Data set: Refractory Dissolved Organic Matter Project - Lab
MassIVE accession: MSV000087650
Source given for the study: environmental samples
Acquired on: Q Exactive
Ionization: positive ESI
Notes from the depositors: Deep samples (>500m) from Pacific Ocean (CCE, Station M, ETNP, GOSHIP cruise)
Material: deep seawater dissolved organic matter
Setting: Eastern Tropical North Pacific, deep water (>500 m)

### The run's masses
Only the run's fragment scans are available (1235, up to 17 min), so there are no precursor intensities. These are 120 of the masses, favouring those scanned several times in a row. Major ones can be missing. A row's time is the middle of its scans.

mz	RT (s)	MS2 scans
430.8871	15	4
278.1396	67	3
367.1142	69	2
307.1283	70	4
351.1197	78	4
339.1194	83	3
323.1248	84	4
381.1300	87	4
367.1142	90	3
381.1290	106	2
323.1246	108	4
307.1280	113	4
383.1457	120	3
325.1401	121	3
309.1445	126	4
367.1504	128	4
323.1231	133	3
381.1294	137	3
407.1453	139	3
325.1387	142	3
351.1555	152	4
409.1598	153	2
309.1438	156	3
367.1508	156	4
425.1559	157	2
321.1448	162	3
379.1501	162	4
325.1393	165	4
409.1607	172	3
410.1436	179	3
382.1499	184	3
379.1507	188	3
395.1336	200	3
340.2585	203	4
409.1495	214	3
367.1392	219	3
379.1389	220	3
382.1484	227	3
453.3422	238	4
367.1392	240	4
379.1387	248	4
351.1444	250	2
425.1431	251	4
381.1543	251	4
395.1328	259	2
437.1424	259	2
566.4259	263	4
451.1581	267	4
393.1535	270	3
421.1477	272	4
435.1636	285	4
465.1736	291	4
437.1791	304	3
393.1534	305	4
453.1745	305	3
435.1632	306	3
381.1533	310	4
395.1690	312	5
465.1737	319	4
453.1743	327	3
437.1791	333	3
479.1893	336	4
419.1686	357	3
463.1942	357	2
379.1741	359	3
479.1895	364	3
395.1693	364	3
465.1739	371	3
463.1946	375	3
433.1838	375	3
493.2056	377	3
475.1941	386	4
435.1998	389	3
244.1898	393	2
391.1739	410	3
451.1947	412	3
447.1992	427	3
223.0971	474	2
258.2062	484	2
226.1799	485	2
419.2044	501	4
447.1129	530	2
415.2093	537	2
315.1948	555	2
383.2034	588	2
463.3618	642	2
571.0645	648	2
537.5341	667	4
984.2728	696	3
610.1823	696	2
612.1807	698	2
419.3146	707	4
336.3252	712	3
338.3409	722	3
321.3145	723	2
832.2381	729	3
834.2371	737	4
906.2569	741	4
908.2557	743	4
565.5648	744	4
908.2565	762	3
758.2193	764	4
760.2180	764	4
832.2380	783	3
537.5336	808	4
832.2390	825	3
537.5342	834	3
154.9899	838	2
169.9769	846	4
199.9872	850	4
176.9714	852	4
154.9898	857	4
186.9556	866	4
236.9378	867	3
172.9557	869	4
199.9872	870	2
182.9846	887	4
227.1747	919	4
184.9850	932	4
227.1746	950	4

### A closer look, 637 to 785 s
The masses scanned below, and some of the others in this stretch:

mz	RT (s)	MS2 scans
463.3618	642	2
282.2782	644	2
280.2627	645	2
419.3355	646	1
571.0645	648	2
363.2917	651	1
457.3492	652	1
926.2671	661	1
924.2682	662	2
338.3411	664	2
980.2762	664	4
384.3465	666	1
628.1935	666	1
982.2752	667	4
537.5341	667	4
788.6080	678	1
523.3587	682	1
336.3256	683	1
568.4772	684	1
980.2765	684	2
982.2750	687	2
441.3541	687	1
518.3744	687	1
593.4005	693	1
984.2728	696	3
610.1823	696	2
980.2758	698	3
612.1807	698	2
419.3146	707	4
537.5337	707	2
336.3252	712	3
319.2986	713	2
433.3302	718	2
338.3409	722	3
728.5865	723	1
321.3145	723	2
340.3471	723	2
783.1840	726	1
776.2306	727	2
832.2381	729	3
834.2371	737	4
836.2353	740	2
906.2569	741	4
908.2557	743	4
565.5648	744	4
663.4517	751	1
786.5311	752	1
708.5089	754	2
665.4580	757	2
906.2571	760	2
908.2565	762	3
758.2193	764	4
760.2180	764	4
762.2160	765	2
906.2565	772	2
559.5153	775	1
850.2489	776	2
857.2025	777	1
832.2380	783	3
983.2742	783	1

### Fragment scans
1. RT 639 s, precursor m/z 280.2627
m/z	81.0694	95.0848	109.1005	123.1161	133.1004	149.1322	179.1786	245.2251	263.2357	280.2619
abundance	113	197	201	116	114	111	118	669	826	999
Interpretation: Tentatively the lipid FA 18:2 amide (C18H33NO, [M+H]+). Confidence 0.68.
Peaks:
m/z 81.0694 C6H9+ loss of C12H25NO
m/z 95.0848 C7H11+ loss of C11H23NO
m/z 109.1005 C8H13+ loss of C10H21NO
m/z 123.1161 C9H15+ loss of C9H19NO
m/z 133.1004 C10H13+
m/z 149.1322 C11H17+ loss of C7H17NO
m/z 179.1786 C13H23+ loss of C5H11NO
m/z 245.2251 C18H29+ loss of H2O + NH3
m/z 263.2357 C18H31O+ loss of NH3
m/z 280.2619 precursor

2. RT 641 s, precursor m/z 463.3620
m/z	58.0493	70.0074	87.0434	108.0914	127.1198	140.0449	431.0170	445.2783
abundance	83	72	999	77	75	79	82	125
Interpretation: Tentative composition C25H51O7+. Confidence 0.65.
Peaks:
m/z 87.0434 C4H7O2+

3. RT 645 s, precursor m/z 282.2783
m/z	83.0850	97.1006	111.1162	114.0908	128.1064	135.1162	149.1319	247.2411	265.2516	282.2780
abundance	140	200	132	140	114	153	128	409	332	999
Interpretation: Tentatively the lipid FA 18:1 amide (C18H35NO, [M+H]+). Confidence 0.53.
Peaks:
m/z 83.0850 C6H11+ loss of C12H25NO
m/z 97.1006 C7H13+ loss of C11H23NO
m/z 111.1162 C8H15+ loss of C10H21NO
m/z 114.0908 C6H12NO+ loss of C12H24
m/z 128.1064 C7H14NO+ loss of C11H22
m/z 135.1162 C10H15+
m/z 149.1319 C11H17+
m/z 247.2411 C18H31+ loss of H2O + NH3
m/z 265.2516 C18H33O+ loss of NH3
m/z 282.2780 precursor

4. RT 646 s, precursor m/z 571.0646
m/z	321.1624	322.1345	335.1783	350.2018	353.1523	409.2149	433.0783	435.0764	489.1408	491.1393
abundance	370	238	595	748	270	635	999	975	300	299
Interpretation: No annotation.

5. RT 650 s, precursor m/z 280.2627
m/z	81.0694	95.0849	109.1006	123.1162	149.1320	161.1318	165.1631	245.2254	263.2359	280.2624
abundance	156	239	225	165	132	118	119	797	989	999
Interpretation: Tentatively the lipid FA 18:2 amide (C18H33NO, [M+H]+). Confidence 0.65.
Peaks:
m/z 81.0694 C6H9+ loss of C12H25NO
m/z 95.0849 C7H11+ loss of C11H23NO
m/z 109.1006 C8H13+ loss of C10H21NO
m/z 123.1162 C9H15+ loss of C9H19NO
m/z 149.1320 C11H17+ loss of C7H17NO
m/z 165.1631 C12H21+ loss of C6H13NO
m/z 245.2254 C18H29+ loss of H2O + NH3
m/z 263.2359 C18H31O+ loss of NH3
m/z 280.2624 precursor

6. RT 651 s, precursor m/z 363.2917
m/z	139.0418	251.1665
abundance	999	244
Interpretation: Tentative formulas, best first: C20H43O3S+ 0.34.

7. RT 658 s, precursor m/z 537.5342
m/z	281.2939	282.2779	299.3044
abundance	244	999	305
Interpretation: Likely N-[2-(hexadecanoylamino)ethyl]hexadecanamide, CCCCCCCCCCCCCCCC(=O)NCCNC(=O)CCCCCCCCCCCCCCC or a close isomer (C34H68N2O2, [M+H]+). Confidence 0.73. Class: Fatty Acyls.
Peaks:
m/z 281.2939 C18H37N2+
m/z 282.2779 C18H36NO+
m/z 299.3044 C18H39N2O+

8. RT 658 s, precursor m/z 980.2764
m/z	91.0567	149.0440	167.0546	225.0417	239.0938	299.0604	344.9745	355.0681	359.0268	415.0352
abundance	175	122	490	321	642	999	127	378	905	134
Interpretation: Reads as siloxane background ion. Confidence 0.95.

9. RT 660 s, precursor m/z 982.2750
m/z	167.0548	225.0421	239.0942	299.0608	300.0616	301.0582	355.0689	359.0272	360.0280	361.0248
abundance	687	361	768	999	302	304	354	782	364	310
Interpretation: Reads as siloxane background ion. Confidence 0.95.

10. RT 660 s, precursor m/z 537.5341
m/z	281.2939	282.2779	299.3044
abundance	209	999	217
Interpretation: Likely N-[2-(hexadecanoylamino)ethyl]hexadecanamide, CCCCCCCCCCCCCCCC(=O)NCCNC(=O)CCCCCCCCCCCCCCC or a close isomer (C34H68N2O2, [M+H]+). Confidence 0.73. Class: Fatty Acyls.
Peaks:
m/z 281.2939 C18H37N2+
m/z 282.2779 C18H36NO+
m/z 299.3044 C18H39N2O+

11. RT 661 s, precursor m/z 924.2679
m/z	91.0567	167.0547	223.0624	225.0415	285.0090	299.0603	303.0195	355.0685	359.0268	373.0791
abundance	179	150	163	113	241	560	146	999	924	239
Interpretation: Reads as siloxane background ion. Confidence 0.95.

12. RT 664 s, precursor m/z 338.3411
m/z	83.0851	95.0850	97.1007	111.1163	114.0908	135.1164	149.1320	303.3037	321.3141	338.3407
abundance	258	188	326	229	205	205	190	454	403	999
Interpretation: Ion formula C22H44NO+; adduct and structure open. Confidence 1.00. Class: Fatty Acyls.
Peaks:
m/z 83.0851 C6H11+
m/z 95.0850 C7H11+
m/z 97.1007 C7H13+
m/z 111.1163 C8H15+
m/z 114.0908 C6H12NO+
m/z 135.1164 C10H15+
m/z 149.1320 C11H17+
m/z 303.3037 C22H39+ loss of H2O + NH3
m/z 321.3141 C22H41O+ loss of NH3
m/z 338.3407 precursor

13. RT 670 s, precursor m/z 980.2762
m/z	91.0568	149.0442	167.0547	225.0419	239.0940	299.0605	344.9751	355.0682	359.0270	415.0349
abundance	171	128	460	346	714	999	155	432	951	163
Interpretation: Reads as siloxane background ion. Confidence 0.95.

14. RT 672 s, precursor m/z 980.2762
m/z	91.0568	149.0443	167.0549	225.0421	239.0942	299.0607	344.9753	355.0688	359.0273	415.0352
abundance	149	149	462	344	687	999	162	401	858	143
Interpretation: Reads as siloxane background ion. Confidence 0.95.

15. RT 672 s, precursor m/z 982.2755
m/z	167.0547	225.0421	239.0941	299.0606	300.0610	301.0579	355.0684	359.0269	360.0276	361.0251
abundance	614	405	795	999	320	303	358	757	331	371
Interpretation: Reads as siloxane background ion. Confidence 0.95.

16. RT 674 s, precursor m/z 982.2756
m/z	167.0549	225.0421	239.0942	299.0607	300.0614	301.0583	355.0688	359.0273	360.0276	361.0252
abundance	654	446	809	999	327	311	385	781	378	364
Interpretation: Reads as siloxane background ion. Confidence 0.95.

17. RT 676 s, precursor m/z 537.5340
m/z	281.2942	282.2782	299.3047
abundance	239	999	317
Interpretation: Likely N-[2-(hexadecanoylamino)ethyl]hexadecanamide, CCCCCCCCCCCCCCCC(=O)NCCNC(=O)CCCCCCCCCCCCCCC or a close isomer (C34H68N2O2, [M+H]+). Confidence 0.73. Class: Fatty Acyls.
Peaks:
m/z 281.2942 C18H37N2+
m/z 282.2782 C18H36NO+
m/z 299.3047 C18H39N2O+

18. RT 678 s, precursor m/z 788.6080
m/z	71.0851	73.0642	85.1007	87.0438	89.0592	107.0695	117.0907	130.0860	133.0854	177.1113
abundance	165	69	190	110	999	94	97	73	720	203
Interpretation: [M+NH4]+ of C40H82O13; a weak lead is CCCCCCCCCCCCCCCCOCCOCCOCCOCCOCCOCCOCCOCCOCCOCCOCCOCCO or something close to it. Confidence 0.52. Class: Organooxygen compounds.
Peaks:
m/z 71.0851 C5H11+
m/z 73.0642 C4H9O+
m/z 85.1007 C6H13+
m/z 87.0438 C4H7O2+
m/z 89.0592 C4H9O2+
m/z 107.0695 C4H11O3+
m/z 117.0907 C6H13O2+
m/z 133.0854 C6H13O3+
m/z 177.1113 C8H17O4+
Structure candidates for C40H82O13 [M+NH4]+, most likely first:
38% CCCCCCCCCCCCCCCCOCCOCCOCCOCCOCCOCCOCCOCCOCCOCCOCCOCCO
5% CCCCCCCCC(CCCCCC)COCCOCCOCCOCCOCCOCCOCCOCCOCCOCCOCCOCCO
4% CCCCCCCCCCCCC(CC)COCCOCCOCCOCCOCCOCCOCCOCCOCCOCCOCCOCCO
53% none of these

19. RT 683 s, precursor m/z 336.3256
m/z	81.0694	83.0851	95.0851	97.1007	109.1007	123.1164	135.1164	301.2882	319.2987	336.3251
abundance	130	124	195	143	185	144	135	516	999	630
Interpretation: Tentatively the lipid FA 22:2 amide (C22H41NO, [M+H]+). Confidence 0.63.
Peaks:
m/z 81.0694 C6H9+
m/z 83.0851 C6H11+
m/z 95.0851 C7H11+
m/z 97.1007 C7H13+
m/z 109.1007 C8H13+
m/z 123.1164 C9H15+
m/z 135.1164 C10H15+
m/z 301.2882 C22H37+ loss of H2O + NH3
m/z 319.2987 C22H39O+ loss of NH3
m/z 336.3251 precursor

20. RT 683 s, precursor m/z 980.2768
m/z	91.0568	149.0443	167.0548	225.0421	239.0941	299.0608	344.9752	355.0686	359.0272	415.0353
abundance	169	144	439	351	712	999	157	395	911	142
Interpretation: Reads as siloxane background ion. Confidence 0.95.

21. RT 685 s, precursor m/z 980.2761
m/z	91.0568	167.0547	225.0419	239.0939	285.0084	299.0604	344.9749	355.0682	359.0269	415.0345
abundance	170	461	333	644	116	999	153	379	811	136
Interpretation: Reads as siloxane background ion. Confidence 0.95.

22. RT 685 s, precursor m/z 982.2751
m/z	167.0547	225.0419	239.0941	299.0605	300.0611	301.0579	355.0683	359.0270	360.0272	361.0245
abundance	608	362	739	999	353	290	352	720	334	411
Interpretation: Reads as siloxane background ion. Confidence 0.95.

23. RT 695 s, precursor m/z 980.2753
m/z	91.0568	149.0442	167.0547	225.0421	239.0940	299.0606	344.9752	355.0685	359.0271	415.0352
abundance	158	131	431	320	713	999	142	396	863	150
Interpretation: Reads as siloxane background ion. Confidence 0.95.

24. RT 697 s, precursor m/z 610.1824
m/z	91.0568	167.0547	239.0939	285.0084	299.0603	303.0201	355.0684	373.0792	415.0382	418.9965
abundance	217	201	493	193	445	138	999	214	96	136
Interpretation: Reads as siloxane background ion. Confidence 0.95.

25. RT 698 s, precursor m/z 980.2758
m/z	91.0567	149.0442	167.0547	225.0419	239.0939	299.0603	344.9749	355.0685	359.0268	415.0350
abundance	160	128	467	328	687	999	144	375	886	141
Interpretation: Reads as siloxane background ion. Confidence 0.95.

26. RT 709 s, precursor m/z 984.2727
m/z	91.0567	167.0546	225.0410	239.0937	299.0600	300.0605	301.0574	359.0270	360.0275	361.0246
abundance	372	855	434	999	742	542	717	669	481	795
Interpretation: Unassigned.

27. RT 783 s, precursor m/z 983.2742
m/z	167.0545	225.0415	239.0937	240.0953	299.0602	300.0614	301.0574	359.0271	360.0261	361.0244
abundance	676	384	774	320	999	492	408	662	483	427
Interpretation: Reads as siloxane background ion. Confidence 0.95.

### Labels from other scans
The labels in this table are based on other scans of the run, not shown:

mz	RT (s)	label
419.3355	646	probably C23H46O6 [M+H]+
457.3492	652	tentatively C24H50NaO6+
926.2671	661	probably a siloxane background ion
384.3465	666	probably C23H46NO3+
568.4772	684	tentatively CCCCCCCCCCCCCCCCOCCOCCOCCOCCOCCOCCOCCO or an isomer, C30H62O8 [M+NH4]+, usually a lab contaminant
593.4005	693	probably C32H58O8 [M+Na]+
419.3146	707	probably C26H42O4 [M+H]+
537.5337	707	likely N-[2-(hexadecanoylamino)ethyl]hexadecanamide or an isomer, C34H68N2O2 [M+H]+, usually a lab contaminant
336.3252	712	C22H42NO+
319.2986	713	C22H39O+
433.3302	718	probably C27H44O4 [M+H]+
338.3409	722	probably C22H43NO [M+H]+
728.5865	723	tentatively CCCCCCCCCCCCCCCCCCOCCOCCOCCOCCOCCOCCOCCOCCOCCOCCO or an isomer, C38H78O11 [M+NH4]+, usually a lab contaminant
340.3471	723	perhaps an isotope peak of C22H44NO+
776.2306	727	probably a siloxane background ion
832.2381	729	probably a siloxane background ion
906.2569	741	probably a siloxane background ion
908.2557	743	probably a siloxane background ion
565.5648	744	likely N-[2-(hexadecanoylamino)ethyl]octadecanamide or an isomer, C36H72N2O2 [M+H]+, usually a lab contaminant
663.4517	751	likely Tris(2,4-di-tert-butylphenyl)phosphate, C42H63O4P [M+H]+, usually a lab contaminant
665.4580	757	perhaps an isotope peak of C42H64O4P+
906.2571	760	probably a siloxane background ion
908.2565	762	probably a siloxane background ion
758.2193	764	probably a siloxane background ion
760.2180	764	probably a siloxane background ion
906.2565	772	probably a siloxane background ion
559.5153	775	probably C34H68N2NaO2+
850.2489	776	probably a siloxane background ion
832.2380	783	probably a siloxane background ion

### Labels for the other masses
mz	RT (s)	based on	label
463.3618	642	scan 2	tentatively C25H51O7+
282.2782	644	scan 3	tentatively FA 18:1 amide, C18H35NO [M+H]+, usually a lab contaminant
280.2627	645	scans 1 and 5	tentatively FA 18:2 amide, C18H33NO [M+H]+
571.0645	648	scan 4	no label
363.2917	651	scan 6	no label
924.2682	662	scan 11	probably a siloxane background ion
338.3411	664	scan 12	C22H44NO+
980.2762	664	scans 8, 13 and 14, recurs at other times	probably a siloxane background ion (perhaps background, or a peak's tail)
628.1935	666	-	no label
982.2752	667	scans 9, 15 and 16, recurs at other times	probably a siloxane background ion (perhaps background, or a peak's tail)
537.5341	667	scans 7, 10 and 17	likely N-[2-(hexadecanoylamino)ethyl]hexadecanamide or an isomer, C34H68N2O2 [M+H]+, usually a lab contaminant
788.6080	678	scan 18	tentatively CCCCCCCCCCCCCCCCOCCOCCOCCOCCOCCOCCOCCOCCOCCOCCOCCOCCO or an isomer, C40H82O13 [M+NH4]+, usually a lab contaminant
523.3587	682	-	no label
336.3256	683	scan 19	tentatively FA 22:2 amide, C22H41NO [M+H]+, usually a lab contaminant
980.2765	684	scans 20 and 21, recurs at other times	probably a siloxane background ion (perhaps background, or a peak's tail)
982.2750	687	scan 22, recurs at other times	probably a siloxane background ion (perhaps background, or a peak's tail)
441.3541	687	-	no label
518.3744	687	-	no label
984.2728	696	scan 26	no label
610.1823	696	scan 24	probably a siloxane background ion
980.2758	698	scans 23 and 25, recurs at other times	probably a siloxane background ion (perhaps background, or a peak's tail)
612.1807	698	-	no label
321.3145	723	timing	probably [M+H-NH3]+ of the molecule that gives 338.3409 (C22H43NO)
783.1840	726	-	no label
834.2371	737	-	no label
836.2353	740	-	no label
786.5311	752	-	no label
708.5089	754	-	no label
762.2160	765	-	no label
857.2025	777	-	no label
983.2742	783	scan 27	probably a siloxane background ion

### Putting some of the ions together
- At 722 s, 2 masses probably come from one molecule, C22H43NO: 338.3409 [M+H]+ and 321.3145 [M+H-NH3]+.